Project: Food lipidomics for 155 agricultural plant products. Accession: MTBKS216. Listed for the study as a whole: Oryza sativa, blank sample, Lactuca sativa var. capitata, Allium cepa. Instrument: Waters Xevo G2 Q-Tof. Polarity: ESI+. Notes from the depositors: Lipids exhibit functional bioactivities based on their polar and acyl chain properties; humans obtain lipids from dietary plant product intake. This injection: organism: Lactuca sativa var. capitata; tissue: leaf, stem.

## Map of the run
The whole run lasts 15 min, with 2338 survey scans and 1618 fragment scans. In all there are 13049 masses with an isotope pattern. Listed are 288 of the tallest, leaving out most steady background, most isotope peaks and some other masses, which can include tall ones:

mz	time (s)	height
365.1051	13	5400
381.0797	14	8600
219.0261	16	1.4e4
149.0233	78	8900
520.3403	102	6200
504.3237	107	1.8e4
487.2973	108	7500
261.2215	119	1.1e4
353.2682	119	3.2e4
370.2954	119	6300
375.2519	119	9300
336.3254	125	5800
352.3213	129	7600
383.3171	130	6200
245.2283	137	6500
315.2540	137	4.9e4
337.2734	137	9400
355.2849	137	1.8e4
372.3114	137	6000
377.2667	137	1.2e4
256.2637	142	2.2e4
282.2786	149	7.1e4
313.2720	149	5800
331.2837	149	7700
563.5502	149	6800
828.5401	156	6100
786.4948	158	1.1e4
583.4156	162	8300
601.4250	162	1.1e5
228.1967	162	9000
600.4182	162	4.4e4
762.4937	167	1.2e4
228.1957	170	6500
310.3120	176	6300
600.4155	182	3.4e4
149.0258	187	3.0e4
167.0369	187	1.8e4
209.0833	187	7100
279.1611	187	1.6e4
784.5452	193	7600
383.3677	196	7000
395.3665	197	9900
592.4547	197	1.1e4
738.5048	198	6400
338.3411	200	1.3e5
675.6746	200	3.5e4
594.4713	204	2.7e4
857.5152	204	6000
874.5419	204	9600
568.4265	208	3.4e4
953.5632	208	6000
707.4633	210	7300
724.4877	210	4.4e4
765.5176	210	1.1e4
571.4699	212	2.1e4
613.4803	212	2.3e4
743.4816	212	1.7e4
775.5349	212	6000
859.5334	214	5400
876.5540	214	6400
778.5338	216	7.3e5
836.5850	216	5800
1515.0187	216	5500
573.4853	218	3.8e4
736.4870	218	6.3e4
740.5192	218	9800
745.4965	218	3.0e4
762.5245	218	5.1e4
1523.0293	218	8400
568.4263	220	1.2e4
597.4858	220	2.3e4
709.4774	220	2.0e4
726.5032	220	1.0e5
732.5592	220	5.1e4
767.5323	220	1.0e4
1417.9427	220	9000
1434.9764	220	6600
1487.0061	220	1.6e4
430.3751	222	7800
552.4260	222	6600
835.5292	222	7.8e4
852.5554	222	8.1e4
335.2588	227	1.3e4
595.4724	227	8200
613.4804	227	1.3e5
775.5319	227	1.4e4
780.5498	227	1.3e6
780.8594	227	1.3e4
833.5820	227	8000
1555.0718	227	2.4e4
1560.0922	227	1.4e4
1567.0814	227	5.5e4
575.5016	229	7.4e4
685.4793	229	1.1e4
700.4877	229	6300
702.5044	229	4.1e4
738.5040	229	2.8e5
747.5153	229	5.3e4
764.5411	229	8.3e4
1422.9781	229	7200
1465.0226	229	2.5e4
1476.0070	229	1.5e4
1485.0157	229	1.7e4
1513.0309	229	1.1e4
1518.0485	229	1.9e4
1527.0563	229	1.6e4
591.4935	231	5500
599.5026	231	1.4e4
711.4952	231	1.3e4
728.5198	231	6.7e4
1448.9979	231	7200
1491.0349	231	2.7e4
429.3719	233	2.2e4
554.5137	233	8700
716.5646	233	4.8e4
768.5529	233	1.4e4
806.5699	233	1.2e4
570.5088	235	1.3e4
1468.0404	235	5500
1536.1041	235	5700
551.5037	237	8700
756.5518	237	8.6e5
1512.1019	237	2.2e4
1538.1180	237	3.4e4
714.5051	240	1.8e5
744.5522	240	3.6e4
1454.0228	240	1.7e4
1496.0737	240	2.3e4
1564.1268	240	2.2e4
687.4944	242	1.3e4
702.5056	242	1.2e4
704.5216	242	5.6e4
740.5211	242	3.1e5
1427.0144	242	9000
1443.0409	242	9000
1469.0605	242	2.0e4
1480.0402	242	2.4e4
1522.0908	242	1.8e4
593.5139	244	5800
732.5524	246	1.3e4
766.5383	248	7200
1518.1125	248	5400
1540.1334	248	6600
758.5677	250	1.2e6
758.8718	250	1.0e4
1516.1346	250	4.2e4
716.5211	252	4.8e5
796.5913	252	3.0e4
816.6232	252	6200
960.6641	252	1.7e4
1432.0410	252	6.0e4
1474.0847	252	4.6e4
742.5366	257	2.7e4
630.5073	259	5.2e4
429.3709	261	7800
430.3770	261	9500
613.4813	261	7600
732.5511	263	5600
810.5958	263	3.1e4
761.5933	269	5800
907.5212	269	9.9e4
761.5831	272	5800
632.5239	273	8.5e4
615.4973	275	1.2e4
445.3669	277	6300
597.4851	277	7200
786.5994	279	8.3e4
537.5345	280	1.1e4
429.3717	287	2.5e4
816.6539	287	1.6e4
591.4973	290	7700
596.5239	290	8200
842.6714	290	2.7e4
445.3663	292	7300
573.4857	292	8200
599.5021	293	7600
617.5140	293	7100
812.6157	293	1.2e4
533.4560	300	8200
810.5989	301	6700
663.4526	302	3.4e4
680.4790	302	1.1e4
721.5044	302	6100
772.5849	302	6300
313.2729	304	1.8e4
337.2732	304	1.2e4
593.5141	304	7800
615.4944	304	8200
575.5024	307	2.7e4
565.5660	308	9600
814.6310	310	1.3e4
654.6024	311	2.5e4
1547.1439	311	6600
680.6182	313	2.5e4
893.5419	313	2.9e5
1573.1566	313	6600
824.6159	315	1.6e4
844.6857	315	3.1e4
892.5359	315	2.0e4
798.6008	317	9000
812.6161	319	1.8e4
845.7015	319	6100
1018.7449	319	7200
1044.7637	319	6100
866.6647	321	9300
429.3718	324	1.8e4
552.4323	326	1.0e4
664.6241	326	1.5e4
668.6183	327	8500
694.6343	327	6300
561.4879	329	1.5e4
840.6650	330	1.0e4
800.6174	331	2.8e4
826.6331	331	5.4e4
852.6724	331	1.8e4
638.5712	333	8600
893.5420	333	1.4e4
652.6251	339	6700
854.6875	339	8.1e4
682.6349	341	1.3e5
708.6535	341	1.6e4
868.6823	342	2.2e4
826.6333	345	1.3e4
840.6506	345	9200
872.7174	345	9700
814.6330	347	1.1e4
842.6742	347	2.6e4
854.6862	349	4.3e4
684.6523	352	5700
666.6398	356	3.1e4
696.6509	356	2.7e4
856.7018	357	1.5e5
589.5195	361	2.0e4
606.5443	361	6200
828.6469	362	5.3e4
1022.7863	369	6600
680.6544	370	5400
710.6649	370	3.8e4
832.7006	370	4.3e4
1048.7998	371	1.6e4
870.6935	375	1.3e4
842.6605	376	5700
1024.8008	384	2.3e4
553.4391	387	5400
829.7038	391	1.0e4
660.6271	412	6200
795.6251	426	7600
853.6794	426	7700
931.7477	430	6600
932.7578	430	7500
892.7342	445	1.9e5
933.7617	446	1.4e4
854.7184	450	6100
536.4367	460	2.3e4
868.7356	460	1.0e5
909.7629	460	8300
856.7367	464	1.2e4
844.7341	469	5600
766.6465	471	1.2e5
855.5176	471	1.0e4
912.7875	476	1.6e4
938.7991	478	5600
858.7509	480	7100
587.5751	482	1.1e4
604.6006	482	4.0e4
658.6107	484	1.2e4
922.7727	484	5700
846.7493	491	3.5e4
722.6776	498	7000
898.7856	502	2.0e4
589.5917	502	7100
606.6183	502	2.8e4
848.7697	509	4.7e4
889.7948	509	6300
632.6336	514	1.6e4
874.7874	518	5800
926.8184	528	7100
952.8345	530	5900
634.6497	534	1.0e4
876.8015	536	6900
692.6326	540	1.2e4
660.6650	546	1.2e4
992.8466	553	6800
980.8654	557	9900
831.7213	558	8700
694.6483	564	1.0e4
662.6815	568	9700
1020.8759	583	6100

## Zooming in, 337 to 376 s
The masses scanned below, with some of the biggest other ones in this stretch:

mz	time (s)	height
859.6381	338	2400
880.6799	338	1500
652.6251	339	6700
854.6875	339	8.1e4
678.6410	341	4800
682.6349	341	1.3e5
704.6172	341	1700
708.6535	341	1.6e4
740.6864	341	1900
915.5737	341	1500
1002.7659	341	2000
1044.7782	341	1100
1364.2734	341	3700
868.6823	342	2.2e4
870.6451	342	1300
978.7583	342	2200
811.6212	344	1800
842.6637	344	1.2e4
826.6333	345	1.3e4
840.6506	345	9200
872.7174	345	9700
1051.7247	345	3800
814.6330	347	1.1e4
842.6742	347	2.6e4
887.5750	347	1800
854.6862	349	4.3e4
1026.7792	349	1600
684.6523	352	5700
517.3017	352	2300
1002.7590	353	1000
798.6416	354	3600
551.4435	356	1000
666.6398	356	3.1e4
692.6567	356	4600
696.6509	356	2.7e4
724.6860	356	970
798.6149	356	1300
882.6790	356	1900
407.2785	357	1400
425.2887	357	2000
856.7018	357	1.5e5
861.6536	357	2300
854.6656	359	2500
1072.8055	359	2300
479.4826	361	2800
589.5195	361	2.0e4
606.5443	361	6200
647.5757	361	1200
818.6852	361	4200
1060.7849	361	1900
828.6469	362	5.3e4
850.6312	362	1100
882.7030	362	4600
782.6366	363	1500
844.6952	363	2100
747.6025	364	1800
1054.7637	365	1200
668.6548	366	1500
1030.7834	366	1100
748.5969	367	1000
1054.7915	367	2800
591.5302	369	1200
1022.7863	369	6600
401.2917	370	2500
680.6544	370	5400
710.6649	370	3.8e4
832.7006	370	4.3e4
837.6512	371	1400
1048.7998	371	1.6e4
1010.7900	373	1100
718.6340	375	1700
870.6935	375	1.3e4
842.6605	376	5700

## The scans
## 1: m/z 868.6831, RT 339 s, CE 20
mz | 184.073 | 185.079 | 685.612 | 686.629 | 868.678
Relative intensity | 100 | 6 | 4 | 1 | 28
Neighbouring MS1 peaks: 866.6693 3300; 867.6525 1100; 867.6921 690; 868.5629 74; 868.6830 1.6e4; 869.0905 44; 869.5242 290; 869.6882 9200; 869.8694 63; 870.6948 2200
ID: Ion C50H95NO8P+, likely [M+H]+ of C50H94NO8P; structure open. Confidence 0.84.

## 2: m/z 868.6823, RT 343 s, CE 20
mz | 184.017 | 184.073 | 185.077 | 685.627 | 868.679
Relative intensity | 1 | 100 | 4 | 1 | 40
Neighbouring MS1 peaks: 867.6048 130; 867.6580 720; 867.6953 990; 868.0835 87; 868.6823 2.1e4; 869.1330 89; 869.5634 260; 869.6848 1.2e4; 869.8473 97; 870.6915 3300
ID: A weak lead: PC 42:3, C50H94NO8P, [M+H]+. A better scan would help confirm this. Confidence 0.66.

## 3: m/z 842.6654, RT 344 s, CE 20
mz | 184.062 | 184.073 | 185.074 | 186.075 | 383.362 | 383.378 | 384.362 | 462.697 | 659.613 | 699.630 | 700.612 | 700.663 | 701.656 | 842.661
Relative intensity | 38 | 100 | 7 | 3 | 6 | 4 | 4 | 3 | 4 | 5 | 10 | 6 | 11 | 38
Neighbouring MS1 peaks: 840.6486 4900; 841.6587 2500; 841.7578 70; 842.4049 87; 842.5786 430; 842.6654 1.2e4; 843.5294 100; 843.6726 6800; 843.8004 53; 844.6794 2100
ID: Peaks explained: 701.656 C43H90O4P+, 184.073 C5H15NO4P+. PC 40:2, C48H92NO8P, [M+H]+; phosphatidylcholine by its class-specific fragments.

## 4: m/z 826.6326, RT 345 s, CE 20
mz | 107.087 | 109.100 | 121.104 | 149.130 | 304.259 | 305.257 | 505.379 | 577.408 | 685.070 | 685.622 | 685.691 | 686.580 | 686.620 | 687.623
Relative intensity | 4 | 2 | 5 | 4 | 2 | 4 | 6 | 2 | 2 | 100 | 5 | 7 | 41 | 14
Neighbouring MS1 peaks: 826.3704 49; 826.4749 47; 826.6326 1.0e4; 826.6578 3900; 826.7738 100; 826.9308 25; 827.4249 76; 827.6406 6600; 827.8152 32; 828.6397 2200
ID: Tentative composition C47H89NO8P+. A better scan would help confirm this.

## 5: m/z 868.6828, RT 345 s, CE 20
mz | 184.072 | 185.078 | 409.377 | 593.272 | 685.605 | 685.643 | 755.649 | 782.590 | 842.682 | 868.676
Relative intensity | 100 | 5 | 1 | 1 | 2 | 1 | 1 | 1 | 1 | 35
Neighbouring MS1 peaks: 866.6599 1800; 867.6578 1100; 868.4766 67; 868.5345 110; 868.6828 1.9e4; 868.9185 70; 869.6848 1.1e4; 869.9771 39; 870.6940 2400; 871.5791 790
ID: phosphatidylcholine; PC 42:3; C50H94NO8P; [M+H]+.

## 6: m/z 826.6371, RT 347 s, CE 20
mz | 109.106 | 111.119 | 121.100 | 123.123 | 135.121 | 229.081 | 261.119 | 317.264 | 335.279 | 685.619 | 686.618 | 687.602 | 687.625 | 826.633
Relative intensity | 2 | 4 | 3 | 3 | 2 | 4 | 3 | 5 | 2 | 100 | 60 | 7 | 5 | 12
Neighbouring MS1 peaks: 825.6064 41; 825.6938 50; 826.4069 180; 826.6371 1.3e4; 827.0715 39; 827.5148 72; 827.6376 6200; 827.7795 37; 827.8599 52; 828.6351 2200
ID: Losses from the precursor: C2H8NO4P to 685.619. Ion formula C47H89NO8P+; adduct and structure open.

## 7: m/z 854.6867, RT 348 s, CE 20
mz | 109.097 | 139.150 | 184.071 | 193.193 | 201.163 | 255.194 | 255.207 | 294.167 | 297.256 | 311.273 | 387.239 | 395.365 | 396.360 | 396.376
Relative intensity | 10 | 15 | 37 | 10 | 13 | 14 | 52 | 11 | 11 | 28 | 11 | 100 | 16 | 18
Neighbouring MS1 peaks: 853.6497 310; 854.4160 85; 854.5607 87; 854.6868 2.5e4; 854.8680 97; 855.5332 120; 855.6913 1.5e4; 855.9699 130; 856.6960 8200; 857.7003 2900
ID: No confident match or formula.

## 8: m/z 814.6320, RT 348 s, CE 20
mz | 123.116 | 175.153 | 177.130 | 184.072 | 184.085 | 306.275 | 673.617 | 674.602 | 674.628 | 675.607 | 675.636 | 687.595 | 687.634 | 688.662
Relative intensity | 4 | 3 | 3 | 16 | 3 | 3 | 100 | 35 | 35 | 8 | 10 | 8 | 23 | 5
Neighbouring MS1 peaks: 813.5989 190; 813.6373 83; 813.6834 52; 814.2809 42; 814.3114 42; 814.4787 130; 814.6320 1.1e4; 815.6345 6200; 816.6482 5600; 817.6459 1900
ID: Assigned ions: 688.662 C45H86NO3+, 687.595 C44H79O5+. Ion formula C46H89NO8P+; adduct and structure open. Confidence 0.98.

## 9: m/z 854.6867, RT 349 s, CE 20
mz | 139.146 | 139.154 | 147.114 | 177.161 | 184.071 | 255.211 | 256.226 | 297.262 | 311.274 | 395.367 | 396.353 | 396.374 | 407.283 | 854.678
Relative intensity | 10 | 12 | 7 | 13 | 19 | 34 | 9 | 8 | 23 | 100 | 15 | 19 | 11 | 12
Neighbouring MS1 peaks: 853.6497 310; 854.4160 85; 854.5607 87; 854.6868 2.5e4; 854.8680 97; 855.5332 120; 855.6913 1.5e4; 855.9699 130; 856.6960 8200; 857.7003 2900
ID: Peaks explained: 395.367 C29H47+, 311.274 C23H35+, 255.211 C19H27+. [M+NH4]+ of C53H88O7; a weak lead is CCCCCCC=CCC=CCCCCCCCC(=O)OCC1OC(OC2CCC3(C)C(=CCC4C3CCC3(C)C(C(C)C=CC(C)C(C)C)CCC43)C2)C(O)C(O)C1O or something close to it. Confidence 0.52.
Structure candidates for C53H88O7 [M+NH4]+, most likely first: CCCCCCC=CCC=CCCCCCCCC(=O)OCC1OC(OC2CCC3(C)C(=CCC4C3CCC3(C)C(C(C)C=CC(C)C(C)C)CCC43)C2)C(O)C(O)C1O: 0.09; CC=C(CCC(C)C1CCC2C3CC=C4CC(OC5OC(COC(=O)CCCCCCCC=CCC=CCCCCC)C(O)C(O)C5O)CCC4(C)C3CCC12C)C(C)C: 0.07; CCCCCC=CCC=CCCCCCCCC(=O)OCC1OC(OC2CCC3(C)C(=CCC4C3CCC3(C)C(C(C)C=CC(CC)C(C)C)CCC43)C2)C(O)C(O)C1O: 0.06; C=C(C)C(C=CC(C)C1CCC2C3CC=C4CC(OC5OC(COC(=O)CCCCCCCC=CCCCCCCCC)C(O)C(O)C5O)CCC4(C)C3CCC12C)CC: 0.03; other: 0.75

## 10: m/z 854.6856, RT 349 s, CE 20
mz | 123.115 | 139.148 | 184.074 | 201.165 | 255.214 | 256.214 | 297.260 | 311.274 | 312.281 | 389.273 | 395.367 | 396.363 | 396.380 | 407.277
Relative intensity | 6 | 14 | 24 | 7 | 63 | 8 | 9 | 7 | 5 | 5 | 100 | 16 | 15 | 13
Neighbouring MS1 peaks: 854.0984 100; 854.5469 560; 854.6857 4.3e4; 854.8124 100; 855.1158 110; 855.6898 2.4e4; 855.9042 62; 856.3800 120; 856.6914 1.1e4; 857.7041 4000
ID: Peaks explained: 396.363 C28H46N+, 395.367 C29H47+. Ion C53H92NO7+, likely [M+NH4]+ of C53H88O7; structure open. Confidence 0.91. Likely class: Steroids and steroid derivatives.
Structure candidates for C53H88O7 [M+NH4]+, most likely first: C=C(C)C(CC)CCC(C)C1CCC2C3CC=C4CC(OC5OC(COC(=O)CCCCCCCC=CCC=CCCCCC)C(O)C(O)C5O)CCC4(C)C3CCC12C: 0.10; CCCCCCC=CCC=CCCCCCCCC(=O)OCC1OC(OC2CCC3(C)C(=CCC4C3CCC3(C)C(C(C)C=CC(C)C(C)C)CCC43)C2)C(O)C(O)C1O: 0.06; other: 0.84

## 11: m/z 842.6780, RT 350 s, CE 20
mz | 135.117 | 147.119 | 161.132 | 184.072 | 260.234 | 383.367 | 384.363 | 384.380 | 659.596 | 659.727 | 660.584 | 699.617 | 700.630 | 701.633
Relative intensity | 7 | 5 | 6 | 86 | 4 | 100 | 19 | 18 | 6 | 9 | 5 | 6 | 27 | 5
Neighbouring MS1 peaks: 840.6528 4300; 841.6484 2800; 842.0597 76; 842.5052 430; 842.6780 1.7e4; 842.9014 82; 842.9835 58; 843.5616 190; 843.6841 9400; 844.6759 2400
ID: Small ions: 161.132 C12H17+, 135.117 C10H15+.

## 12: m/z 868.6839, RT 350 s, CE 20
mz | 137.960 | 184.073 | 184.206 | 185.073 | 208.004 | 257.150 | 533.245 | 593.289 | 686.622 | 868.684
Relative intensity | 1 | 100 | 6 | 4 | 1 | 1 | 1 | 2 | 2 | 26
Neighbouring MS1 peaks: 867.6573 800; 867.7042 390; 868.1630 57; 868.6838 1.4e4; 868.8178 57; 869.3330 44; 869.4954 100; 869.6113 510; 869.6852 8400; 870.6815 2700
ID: Fragment formulas: 184.206 C12H26N+, 184.073 C5H15NO4P+. Ion C50H95NO8P+, likely [M+H]+ of C50H94NO8P; structure open. Confidence 0.83.

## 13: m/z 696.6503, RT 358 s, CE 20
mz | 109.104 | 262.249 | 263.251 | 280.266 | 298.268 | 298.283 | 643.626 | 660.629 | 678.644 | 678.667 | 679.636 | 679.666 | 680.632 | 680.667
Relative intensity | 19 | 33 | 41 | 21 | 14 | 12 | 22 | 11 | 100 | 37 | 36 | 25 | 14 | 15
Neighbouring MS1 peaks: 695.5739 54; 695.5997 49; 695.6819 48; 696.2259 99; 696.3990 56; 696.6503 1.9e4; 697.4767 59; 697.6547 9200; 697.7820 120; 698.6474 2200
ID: Losses from the precursor: 2 H2O to 660.629. Ion formula C43H86NO5+; adduct and structure open.

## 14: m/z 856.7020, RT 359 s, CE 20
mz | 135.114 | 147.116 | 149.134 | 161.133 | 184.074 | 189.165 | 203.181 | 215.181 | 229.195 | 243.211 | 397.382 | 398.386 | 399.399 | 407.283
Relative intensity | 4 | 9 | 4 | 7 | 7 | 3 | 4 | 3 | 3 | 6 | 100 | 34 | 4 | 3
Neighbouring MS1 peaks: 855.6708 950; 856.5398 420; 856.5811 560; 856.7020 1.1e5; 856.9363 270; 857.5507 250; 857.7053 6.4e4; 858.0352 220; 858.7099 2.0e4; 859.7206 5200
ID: Fragments: 397.382 C29H49+, 243.211 C18H27+, 161.133 C12H17+, 147.116 C11H15+. [M+NH4]+ of C53H90O7; a weak lead is CCCCCC=CCC=CCCCCCCCC(=O)OCC1OC(OC2CCC3(C)C(=CCC4C3CCC3(C)C(C(C)CCC(CC)C(C)C)CCC43)C2)C(O)C(O)C1O or something close to it. Confidence 0.63. Likely class: Steroids and steroid derivatives.

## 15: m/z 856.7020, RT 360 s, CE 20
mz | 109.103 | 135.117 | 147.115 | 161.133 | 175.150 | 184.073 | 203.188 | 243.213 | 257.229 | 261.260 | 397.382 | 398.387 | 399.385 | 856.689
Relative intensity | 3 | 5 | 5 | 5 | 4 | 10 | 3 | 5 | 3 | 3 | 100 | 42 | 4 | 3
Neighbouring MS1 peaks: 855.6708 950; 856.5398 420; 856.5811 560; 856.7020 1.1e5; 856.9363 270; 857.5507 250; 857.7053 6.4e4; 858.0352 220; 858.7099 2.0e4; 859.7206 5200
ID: Fragments: 397.382 C29H49+, 161.133 C12H17+, 135.117 C10H15+. [M+NH4]+ of C53H90O7; a weak lead is CCCCCC=CCC=CCCCCCCCC(=O)OCC1OC(OC2CCC3(C)C(=CCC4C3CCC3(C)C(C(C)CCC(CC)C(C)C)CCC43)C2)C(O)C(O)C1O or something close to it. Confidence 0.63.

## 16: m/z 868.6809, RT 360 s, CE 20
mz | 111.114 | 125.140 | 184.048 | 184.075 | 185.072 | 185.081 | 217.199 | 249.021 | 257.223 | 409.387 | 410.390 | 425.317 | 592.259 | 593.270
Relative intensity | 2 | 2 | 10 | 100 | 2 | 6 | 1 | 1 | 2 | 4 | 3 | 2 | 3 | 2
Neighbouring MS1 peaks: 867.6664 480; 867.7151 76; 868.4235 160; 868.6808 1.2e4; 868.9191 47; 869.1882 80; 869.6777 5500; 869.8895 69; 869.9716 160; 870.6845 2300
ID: Fragment formulas: 185.081 C9H13O4+, 184.075 C12H10NO+. Ion C50H95NO8P+, likely [M+H]+ of C50H94NO8P; structure open. Confidence 0.81.

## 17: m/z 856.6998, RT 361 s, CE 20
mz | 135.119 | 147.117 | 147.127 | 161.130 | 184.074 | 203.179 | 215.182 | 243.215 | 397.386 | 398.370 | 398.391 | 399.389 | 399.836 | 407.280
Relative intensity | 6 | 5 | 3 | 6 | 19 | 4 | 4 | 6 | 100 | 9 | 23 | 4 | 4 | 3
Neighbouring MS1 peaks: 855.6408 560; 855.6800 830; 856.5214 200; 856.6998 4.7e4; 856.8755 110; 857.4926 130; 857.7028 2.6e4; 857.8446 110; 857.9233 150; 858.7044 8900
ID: Ion formula C53H94NO7+; adduct and structure open. A better scan would help confirm this.

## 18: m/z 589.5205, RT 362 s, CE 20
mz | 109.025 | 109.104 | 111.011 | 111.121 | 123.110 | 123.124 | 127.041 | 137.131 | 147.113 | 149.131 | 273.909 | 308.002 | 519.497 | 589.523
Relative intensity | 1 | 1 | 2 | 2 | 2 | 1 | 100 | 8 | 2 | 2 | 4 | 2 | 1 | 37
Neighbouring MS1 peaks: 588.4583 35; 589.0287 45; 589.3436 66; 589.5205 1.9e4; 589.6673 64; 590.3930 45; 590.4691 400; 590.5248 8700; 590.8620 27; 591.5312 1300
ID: Tentative composition C38H69O4+. A better scan would help confirm this. Some main peaks are unassigned, so the spectrum may be mixed.

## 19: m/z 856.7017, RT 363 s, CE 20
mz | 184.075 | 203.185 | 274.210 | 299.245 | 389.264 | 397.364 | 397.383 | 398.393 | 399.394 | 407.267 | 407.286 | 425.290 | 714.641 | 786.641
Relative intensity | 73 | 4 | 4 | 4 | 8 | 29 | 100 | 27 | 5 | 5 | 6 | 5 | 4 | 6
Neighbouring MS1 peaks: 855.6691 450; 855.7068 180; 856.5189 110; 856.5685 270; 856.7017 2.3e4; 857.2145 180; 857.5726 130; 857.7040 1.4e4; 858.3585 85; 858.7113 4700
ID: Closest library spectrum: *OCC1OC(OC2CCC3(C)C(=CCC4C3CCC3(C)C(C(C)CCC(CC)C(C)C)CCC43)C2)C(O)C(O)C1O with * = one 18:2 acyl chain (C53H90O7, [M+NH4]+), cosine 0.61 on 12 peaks; too weak to name it.

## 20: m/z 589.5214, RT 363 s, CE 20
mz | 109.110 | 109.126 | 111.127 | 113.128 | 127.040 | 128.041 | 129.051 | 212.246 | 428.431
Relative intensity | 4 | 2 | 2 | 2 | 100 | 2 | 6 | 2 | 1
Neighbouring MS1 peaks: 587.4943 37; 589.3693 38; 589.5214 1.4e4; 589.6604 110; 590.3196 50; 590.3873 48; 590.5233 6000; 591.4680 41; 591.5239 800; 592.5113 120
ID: Tentative composition C38H69O4+. A better scan would help confirm this.

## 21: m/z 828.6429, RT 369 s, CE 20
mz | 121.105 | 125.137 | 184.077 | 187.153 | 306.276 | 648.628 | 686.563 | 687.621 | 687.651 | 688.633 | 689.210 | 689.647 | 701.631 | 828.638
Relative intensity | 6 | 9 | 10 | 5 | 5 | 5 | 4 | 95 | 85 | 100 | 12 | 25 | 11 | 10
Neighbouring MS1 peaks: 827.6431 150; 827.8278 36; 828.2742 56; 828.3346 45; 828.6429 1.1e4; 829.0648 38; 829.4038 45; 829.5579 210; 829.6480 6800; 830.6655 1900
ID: Ion formula C47H91NO8P+; adduct and structure open. A better scan would help confirm this. Confidence 0.97.

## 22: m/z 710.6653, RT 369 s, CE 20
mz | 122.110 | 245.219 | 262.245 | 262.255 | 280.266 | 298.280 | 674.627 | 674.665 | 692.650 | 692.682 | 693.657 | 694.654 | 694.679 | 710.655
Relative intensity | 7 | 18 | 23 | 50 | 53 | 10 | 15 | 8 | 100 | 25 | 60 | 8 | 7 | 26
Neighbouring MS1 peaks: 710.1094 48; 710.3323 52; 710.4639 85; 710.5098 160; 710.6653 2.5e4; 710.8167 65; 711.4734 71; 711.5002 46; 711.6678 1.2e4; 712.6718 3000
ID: Ion formula C44H88NO5+; adduct and structure open. A better scan would help confirm this.

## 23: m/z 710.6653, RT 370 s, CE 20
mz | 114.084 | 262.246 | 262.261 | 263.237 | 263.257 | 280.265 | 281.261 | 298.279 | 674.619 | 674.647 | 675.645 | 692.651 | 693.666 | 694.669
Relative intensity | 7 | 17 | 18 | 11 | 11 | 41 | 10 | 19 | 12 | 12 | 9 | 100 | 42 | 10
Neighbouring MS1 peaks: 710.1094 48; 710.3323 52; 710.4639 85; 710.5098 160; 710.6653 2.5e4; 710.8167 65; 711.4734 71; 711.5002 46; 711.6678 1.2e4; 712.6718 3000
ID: Losses from the precursor: 2 H2O to 674.647. Ion formula C44H88NO5+; adduct and structure open. A better scan would help confirm this.

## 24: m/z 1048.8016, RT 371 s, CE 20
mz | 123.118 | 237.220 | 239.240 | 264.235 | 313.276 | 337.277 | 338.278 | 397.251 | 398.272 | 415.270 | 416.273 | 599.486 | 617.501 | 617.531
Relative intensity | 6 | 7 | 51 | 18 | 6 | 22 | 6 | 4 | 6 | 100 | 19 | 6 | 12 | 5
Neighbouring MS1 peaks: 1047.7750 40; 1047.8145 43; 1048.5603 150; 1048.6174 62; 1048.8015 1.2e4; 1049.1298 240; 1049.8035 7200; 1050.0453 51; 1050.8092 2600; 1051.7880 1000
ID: Assigned product ions: 617.501 C35H69O8+, 599.486 C35H67O7+, 415.270 C22H39O7+, 123.118 C9H15+. Tentative composition C61H110NO12+. Confidence 0.89.

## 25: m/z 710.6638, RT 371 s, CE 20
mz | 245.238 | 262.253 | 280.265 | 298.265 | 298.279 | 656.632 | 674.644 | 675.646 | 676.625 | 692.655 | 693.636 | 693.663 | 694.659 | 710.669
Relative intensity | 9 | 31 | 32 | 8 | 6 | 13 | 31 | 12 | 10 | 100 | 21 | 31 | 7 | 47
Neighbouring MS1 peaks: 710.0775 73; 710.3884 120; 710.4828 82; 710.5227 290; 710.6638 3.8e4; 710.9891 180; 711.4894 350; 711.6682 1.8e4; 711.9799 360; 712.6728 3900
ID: Losses from the precursor: NH3 to 693.636, H2O to 692.655, 2 H2O to 674.644, 3 H2O to 656.632. Assigned product ions: 693.636 C44H85O5+, 692.655 C44H86NO4+, 674.644 C44H84NO3+, 262.253 C18H32N+. Ion C44H88NO5+, likely [M+H]+ of C44H87NO5; structure open. Confidence 0.95.

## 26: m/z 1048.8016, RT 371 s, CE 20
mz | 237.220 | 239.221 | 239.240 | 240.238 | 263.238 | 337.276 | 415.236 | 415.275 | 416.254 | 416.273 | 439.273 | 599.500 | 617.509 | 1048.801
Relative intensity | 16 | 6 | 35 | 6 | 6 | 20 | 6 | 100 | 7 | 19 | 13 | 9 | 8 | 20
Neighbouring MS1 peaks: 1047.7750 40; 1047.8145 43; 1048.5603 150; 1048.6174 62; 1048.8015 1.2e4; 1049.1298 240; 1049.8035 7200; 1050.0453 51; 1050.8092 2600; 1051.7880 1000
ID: Ion formula C61H110NO12+; adduct and structure open. A better scan would help confirm this.

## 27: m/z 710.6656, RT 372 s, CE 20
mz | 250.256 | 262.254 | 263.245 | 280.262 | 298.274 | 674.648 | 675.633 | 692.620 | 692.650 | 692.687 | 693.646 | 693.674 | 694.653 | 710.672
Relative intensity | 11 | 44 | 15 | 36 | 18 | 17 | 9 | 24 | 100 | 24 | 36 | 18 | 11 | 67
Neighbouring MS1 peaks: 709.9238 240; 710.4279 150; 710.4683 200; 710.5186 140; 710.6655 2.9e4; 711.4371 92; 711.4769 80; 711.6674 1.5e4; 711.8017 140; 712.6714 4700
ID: Losses from the precursor: 2 H2O to 674.648.

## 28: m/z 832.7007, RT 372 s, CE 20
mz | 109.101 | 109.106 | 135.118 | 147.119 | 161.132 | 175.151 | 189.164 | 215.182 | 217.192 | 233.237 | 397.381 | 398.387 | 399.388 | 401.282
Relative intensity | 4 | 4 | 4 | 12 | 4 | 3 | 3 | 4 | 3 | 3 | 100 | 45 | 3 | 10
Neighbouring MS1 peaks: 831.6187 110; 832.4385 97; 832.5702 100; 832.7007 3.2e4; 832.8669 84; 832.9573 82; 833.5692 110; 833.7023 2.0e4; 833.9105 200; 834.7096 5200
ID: [M+NH4]+ of C51H90O7; probably Sitoindoside I, CCCCCCCCCCCCCCCC(=O)OCC1OC(OC2CCC3(C)C(=CCC4C3CCC3(C)C(C(C)CCC(CC)C(C)C)CCC43)C2)C(O)C(O)C1O or a near isomer. A better scan would help confirm this. Confidence 0.89.
Structure candidates for C51H90O7 [M+NH4]+, most likely first: Sitoindoside I, CCCCCCCCCCCCCCCC(=O)OCC1OC(OC2CCC3(C)C(=CCC4C3CCC3(C)C(C(C)CCC(CC)C(C)C)CCC43)C2)C(O)C(O)C1O: 0.39; other: 0.61

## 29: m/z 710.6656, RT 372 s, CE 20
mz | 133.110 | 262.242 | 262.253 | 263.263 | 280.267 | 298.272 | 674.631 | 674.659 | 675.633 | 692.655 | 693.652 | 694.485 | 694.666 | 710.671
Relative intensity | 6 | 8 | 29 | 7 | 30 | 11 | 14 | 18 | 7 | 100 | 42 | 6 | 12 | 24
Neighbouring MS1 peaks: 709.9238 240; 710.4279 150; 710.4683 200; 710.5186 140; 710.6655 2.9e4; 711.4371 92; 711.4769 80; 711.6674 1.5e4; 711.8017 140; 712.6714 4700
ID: Losses from the precursor: H2O to 692.655. A weak lead: Cer 44:1;O4, C44H87NO5, [M+H]+. A better scan would help confirm this. Confidence 0.54.

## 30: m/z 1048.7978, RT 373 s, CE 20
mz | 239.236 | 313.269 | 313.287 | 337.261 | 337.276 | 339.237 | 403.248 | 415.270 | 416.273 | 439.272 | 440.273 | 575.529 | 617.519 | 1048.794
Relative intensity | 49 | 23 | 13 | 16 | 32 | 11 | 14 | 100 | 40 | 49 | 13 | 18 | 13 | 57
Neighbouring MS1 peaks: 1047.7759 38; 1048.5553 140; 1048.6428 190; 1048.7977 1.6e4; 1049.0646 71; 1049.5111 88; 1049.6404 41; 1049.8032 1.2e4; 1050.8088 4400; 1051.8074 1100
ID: No confident match or formula.

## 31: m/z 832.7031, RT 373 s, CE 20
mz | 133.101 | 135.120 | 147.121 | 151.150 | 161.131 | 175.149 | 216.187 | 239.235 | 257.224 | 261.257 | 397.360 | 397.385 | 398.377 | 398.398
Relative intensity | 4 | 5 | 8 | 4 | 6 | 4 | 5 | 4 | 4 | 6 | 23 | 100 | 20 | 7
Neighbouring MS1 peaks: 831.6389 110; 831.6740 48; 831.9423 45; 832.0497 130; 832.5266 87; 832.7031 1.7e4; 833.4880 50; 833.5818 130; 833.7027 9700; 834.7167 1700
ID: Ion formula C51H94NO7+; adduct and structure open. A better scan would help confirm this.

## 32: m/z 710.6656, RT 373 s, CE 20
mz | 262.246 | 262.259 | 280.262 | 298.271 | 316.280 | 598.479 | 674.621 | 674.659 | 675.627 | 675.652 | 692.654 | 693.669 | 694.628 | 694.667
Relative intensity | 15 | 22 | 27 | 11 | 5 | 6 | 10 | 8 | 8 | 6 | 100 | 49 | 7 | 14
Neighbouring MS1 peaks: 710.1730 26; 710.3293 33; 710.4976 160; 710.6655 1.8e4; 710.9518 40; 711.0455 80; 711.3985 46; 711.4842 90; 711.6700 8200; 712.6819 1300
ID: Losses from the precursor: H2O to 692.654. Assigned ions: 692.654 C44H86NO4+, 675.627 C44H83O4+, 280.262 C18H34NO+. A weak lead: Cer 44:1;O4, C44H87NO5, [M+H]+. Confidence 0.58.

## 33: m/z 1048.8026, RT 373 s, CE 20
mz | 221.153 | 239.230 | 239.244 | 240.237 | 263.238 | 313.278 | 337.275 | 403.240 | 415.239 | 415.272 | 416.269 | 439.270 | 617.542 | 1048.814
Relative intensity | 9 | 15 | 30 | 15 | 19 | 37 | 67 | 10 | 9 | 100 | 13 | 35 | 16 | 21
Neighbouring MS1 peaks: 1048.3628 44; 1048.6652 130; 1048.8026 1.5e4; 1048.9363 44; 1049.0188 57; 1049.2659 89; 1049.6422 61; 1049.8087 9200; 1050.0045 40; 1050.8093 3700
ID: Tentative composition C61H110NO12+. Confidence 0.58.

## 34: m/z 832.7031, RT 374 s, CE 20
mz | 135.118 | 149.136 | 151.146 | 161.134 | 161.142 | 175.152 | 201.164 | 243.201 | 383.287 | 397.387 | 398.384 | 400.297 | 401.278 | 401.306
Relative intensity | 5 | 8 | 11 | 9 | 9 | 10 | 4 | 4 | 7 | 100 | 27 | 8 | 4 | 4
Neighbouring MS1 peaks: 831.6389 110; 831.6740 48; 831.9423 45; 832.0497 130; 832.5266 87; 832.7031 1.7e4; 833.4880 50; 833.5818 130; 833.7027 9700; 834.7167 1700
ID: Ion formula C51H94NO7+; adduct and structure open. A better scan would help confirm this.

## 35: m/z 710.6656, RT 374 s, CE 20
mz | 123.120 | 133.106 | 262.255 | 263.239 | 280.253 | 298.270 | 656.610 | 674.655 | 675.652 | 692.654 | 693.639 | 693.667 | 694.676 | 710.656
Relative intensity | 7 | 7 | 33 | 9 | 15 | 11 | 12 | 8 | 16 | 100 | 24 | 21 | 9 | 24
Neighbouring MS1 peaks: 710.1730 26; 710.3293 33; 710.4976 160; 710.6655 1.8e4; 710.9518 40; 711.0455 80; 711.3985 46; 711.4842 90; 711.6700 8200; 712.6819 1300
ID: Losses from the precursor: NH3 to 693.639, H2O to 692.654. Fragment formulas: 693.639 C44H85O5+, 692.654 C44H86NO4+. A weak lead: Cer 44:1;O4, C44H87NO5, [M+H]+. Confidence 0.58.

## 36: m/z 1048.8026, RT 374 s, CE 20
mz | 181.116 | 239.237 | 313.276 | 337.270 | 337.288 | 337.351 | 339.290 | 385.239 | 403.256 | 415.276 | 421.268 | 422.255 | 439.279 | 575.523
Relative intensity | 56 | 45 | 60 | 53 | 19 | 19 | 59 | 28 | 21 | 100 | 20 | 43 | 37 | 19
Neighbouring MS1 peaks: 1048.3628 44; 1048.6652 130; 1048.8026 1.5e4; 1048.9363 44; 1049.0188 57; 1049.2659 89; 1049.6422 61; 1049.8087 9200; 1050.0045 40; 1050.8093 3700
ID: Ion formula C61H110NO12+; adduct and structure open. A better scan would help confirm this. Confidence 0.91.

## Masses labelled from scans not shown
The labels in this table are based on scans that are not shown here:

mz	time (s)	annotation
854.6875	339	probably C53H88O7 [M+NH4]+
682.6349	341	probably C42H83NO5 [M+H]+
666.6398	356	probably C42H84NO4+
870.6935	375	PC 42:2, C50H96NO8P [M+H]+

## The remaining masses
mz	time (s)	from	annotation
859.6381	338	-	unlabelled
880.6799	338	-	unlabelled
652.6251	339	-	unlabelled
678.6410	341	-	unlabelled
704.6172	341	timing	probably [M+Na]+ of the molecule that gives 682.6349 (C42H83NO5)
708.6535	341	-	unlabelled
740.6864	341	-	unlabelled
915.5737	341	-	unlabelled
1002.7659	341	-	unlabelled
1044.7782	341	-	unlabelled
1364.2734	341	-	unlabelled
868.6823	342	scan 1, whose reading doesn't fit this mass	unlabelled
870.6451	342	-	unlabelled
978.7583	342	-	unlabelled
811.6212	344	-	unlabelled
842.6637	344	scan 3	PC 40:2, C48H92NO8P [M+H]+
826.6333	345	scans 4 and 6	tentatively C47H89NO8P+
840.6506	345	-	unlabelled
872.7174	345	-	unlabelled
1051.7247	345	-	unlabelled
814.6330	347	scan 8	C46H89NO8P+
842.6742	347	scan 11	unlabelled
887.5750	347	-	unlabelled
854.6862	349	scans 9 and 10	tentatively CCCCCCC=CCC=CCCCCCCCC(=O)OCC1OC(OC2CCC3(C)C(=CCC4C3CCC3(C)C(C(C)C=CC(C)C(C)C)CCC43)C2)C(O)C(O)C1O or an isomer, C53H88O7 [M+NH4]+
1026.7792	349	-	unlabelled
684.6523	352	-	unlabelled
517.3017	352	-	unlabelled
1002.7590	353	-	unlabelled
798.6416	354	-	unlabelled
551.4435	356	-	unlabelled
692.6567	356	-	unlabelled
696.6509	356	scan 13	probably C43H86NO5+
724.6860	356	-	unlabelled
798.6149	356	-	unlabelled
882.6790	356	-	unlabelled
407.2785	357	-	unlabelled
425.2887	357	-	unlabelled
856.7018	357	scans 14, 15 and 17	tentatively CCCCCC=CCC=CCCCCCCCC(=O)OCC1OC(OC2CCC3(C)C(=CCC4C3CCC3(C)C(C(C)CCC(CC)C(C)C)CCC43)C2)C(O)C(O)C1O or an isomer, C53H90O7 [M+NH4]+
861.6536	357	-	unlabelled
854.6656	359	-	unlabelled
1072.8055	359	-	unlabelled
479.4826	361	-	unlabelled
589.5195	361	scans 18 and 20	tentatively C38H69O4+ (the spectrum may be mixed)
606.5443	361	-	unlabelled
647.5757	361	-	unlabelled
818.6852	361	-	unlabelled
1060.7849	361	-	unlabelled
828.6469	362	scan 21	probably C47H91NO8P+
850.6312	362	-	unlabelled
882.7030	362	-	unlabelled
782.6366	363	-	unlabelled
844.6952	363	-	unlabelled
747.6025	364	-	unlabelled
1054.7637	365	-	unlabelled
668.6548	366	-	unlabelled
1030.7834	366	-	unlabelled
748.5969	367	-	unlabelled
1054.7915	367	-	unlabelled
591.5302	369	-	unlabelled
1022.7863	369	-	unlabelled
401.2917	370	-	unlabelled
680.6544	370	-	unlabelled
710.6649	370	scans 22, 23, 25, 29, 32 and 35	tentatively Cer 44:1;O4, C44H87NO5 [M+H]+
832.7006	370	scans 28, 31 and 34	likely Sitoindoside I or an isomer, C51H90O7 [M+NH4]+
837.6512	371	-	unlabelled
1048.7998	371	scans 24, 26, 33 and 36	tentatively C61H110NO12+
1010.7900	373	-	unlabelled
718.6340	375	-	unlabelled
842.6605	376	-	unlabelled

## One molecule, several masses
- At 341 s, 2 masses probably come from one molecule, C42H83NO5: 682.6349 [M+H]+ and 704.6172 [M+Na]+.